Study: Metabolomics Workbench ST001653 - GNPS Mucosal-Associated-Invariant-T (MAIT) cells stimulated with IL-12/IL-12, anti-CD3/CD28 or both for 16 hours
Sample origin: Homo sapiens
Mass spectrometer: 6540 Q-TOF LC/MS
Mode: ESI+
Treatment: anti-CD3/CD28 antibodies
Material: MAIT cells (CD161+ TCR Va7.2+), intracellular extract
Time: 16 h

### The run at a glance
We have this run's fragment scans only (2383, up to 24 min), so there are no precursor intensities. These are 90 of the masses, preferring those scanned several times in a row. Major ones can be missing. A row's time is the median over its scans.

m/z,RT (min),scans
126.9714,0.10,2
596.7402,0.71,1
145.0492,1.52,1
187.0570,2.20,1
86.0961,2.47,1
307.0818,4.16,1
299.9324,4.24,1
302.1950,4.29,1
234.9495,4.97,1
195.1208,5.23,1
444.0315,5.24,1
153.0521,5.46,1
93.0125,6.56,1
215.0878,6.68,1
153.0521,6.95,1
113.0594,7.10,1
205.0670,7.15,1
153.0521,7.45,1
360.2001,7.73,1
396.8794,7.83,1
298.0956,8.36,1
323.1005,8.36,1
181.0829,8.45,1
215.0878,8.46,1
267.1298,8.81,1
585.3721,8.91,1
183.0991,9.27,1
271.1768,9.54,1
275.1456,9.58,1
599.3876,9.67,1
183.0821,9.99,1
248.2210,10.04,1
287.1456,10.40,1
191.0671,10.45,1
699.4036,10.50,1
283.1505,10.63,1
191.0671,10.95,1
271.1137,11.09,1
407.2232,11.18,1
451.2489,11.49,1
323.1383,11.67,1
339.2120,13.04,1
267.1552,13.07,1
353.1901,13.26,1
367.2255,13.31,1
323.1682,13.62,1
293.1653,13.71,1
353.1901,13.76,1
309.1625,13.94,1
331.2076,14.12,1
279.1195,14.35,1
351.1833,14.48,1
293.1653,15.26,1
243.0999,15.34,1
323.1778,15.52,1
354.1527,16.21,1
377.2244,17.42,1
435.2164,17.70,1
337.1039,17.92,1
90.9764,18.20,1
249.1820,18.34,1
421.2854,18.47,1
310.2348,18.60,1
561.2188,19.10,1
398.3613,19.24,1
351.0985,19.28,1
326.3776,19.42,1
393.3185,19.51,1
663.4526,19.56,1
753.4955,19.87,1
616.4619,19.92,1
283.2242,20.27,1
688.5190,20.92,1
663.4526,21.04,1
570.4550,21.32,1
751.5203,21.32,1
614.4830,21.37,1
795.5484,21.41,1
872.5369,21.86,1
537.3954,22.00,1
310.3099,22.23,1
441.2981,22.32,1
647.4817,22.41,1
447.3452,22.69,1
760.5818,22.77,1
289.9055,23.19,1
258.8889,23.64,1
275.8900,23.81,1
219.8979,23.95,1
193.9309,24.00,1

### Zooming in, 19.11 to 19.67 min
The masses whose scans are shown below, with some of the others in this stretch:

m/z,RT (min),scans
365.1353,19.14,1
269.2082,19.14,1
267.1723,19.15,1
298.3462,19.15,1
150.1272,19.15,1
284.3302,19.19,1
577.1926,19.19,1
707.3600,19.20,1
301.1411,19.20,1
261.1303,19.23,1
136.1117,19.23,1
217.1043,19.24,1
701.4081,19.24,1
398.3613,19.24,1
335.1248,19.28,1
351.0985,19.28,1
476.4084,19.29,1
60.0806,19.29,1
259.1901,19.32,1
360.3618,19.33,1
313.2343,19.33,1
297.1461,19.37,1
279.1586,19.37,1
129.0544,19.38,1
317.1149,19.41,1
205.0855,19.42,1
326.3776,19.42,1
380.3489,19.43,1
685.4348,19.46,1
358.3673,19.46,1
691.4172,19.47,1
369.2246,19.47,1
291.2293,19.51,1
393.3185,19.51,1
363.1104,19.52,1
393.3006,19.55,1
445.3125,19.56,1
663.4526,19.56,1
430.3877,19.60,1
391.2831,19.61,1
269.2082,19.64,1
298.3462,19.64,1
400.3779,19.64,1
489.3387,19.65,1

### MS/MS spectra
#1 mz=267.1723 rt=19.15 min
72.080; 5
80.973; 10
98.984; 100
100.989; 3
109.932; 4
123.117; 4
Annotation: Ion C12H28O4P+, likely [M+H]+ of C12H27O4P; structure open. Estimated probability 0.95.
Peak assignments: 98.984 H4O4P+ loss of C12H24; 80.973 H2O3P+ loss of C12H26O

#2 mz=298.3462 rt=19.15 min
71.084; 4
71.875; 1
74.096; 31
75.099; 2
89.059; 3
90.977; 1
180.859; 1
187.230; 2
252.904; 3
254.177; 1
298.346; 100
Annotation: Ion formula C20H44N+; adduct and structure open. A better scan would help confirm this. Estimated probability 0.98.
Peak assignments: 298.346 C20H44N+ precursor; 74.096 C4H12N+; 71.084 C5H11+

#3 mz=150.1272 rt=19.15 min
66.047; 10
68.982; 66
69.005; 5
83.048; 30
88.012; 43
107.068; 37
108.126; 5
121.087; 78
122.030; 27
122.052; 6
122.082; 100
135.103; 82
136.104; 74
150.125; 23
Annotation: Ion formula C10H16N+; adduct and structure open. A better scan would help confirm this. Some main peaks are unassigned, so the spectrum may be mixed.

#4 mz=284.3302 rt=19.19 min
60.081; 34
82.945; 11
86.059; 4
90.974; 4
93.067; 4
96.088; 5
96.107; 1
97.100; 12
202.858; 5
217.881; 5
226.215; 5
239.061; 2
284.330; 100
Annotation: Ion formula C19H42N+; adduct and structure open. Estimated probability 0.95. Class: Organonitrogen compounds.
Peak assignments: 284.330 C19H42N+ precursor; 97.100 C7H13+; 60.081 C3H10N+

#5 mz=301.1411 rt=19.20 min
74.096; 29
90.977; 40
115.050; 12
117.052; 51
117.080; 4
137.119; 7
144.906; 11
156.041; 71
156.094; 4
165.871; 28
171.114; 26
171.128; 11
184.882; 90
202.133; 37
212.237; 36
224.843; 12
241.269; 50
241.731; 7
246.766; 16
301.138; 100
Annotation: Tentative composition C16H22NaO4+. A better scan would help confirm this.

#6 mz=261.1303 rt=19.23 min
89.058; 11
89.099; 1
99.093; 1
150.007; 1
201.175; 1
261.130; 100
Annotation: Tentative composition C10H22NaO6+.

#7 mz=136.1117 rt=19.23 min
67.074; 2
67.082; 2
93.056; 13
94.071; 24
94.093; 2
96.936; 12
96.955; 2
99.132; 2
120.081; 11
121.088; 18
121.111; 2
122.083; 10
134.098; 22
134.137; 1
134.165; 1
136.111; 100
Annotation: Ion formula C9H14N+; adduct and structure open.

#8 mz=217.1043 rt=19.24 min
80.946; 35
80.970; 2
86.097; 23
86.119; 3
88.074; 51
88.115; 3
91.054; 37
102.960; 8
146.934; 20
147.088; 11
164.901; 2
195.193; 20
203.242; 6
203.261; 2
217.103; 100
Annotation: Unknown.

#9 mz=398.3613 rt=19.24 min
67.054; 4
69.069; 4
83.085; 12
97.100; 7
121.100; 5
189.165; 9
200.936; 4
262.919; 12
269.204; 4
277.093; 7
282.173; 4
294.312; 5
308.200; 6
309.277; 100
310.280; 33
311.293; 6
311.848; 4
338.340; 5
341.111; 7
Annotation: Tentative composition C24H48NO3+. A better scan would help confirm this. Estimated probability 0.89.
Peak assignments: 338.340 C22H44NO+ loss of C2H4O2; 311.293 C20H39O2+ loss of C4H9NO; 309.277 C20H37O2+ loss of C4H11NO; 97.100 C7H13+; 83.085 C6H11+

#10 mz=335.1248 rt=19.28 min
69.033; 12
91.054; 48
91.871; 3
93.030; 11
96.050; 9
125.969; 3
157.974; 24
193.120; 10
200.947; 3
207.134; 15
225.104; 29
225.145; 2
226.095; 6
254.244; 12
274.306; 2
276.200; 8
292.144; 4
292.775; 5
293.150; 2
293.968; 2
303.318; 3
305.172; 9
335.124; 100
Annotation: Tentative composition C19H20NaO4+.

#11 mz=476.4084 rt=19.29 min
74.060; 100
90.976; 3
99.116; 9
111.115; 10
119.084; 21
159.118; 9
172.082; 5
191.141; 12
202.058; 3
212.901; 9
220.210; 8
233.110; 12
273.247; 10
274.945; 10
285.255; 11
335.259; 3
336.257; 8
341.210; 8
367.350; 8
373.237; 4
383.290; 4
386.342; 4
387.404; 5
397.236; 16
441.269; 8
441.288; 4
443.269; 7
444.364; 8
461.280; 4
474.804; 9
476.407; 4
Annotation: Unknown.

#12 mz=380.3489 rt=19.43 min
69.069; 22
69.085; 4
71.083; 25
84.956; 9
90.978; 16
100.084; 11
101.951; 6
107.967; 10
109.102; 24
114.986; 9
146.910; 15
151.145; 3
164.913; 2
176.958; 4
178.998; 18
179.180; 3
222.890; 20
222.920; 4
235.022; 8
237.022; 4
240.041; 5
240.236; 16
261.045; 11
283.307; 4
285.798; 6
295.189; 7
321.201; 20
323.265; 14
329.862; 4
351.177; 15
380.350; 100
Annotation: Ion formula C22H47NNaO2+; adduct and structure open. Another ion of the same compound would help confirm this.

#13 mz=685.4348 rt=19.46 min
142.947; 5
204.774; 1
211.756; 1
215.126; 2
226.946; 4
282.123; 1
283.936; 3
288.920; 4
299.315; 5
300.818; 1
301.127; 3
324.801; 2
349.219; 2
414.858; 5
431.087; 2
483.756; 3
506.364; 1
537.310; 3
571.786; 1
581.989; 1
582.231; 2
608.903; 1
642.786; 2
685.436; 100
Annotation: Tentative composition C42H63NaO4P+. Another ion of the same compound would help confirm this.

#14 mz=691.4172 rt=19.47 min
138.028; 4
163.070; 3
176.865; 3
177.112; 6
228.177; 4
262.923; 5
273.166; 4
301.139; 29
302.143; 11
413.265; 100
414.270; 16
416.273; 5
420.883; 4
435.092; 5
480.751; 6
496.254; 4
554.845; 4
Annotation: Tentative composition C40H60NaO8+. Estimated probability 0.63.
Peak assignments: 301.139 C16H22NaO4+; 273.166 C12H26NaO5+

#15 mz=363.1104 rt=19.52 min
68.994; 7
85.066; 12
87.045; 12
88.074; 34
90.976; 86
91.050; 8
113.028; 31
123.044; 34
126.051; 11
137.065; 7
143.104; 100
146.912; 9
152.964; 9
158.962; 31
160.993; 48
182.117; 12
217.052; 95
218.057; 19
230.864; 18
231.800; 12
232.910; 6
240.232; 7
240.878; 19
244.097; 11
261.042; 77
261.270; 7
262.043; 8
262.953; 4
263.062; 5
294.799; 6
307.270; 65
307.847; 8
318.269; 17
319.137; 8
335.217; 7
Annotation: Losses from the precursor: C6H10O4 to 217.052.

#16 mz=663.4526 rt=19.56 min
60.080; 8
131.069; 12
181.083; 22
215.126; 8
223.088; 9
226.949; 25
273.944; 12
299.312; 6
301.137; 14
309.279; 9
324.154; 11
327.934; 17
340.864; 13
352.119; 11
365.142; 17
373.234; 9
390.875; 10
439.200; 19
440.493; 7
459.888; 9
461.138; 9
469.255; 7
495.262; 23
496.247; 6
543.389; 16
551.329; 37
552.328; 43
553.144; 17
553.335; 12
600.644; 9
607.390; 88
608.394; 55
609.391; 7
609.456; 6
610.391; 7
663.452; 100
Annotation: Tentatively Tris(2,4-di-tert-butylphenyl)phosphate, CC(C)(C)c1ccc(OP(=O)(Oc2ccc(C(C)(C)C)cc2C(C)(C)C)Oc2ccc(C(C)(C)C)cc2C(C)(C)C)c(C(C)(C)C)c1 or a related isomer (C42H63O4P, [M+H]+).

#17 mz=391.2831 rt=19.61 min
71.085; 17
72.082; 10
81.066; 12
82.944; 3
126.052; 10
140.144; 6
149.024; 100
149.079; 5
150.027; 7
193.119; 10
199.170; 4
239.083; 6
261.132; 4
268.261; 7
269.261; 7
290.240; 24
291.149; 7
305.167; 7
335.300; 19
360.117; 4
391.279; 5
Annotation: Ion formula C24H39O4+; adduct and structure open.

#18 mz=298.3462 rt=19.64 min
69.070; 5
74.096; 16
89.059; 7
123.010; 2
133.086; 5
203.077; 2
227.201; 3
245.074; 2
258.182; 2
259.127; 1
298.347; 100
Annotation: Ion formula C20H44N+; adduct and structure open. Estimated probability 1.00.
Peak assignments: 298.347 C20H44N+ precursor; 74.096 C4H12N+; 69.070 C5H9+

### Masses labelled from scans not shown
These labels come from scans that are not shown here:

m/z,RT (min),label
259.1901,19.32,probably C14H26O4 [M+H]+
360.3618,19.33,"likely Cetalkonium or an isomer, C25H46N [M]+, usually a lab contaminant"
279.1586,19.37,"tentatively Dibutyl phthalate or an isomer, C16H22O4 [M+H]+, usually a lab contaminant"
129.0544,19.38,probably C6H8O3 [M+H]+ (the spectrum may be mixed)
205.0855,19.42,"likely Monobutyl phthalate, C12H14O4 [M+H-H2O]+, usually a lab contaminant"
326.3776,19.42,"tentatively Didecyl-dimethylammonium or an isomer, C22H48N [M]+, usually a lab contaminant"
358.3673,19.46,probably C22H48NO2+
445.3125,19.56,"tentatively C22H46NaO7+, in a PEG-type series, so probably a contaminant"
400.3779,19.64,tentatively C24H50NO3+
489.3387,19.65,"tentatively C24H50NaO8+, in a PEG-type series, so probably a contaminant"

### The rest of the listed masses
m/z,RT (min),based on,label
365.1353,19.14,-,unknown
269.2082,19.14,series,"likely an ethoxylated polymer, one of a series with steps of C2H4O"
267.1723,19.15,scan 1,probably C12H27O4P [M+H]+
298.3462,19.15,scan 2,probably C20H44N+
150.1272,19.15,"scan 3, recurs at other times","probably C10H16N+ (the spectrum may be mixed) (perhaps background, or a peak's tail)"
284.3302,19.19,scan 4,C19H42N+
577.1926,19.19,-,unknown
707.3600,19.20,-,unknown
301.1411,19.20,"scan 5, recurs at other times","tentatively C16H22NaO4+ (perhaps background, or a peak's tail)"
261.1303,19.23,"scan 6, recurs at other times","tentatively C10H22NaO6+ (perhaps background, or a peak's tail)"
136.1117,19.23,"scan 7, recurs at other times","probably C9H14N+ (perhaps background, or a peak's tail)"
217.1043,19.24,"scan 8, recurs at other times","unknown (perhaps background, or a peak's tail)"
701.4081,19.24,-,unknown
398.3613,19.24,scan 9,tentatively C24H48NO3+
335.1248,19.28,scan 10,tentatively C19H20NaO4+
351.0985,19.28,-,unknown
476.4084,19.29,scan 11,unknown
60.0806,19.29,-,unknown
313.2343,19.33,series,"likely an ethoxylated polymer, one of a series with steps of C2H4O"
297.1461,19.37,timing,probably [M+K]+ of the molecule that gives 259.1901 (C14H26O4)
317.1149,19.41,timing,"probably [M+K]+ of the molecule that gives 279.1586 (tentatively Dibutyl phthalate or an isomer), usually a lab contaminant"
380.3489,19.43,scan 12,probably C22H47NNaO2+
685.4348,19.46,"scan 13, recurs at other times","tentatively C42H63NaO4P+ (perhaps background, or a peak's tail)"
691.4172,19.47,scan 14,tentatively C40H60NaO8+
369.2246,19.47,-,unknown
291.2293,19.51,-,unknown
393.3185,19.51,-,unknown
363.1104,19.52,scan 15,unknown
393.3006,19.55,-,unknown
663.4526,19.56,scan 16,"tentatively Tris(2,4-di-tert-butylphenyl)phosphate or an isomer, C42H63O4P [M+H]+, usually a lab contaminant"
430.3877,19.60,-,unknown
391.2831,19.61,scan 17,probably C24H39O4+
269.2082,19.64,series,"likely an ethoxylated polymer, one of a series with steps of C2H4O"
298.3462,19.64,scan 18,C20H44N+

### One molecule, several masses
- At 19.32 min, 2 masses probably come from one molecule, C14H26O4: 259.1901 [M+H]+ and 297.1461 [M+K]+.
- At 19.37 min, 2 masses probably come from one molecule, tentatively Dibutyl phthalate or an isomer (C16H22O4), usually a lab contaminant: 279.1586 [M+H]+ and 317.1149 [M+K]+.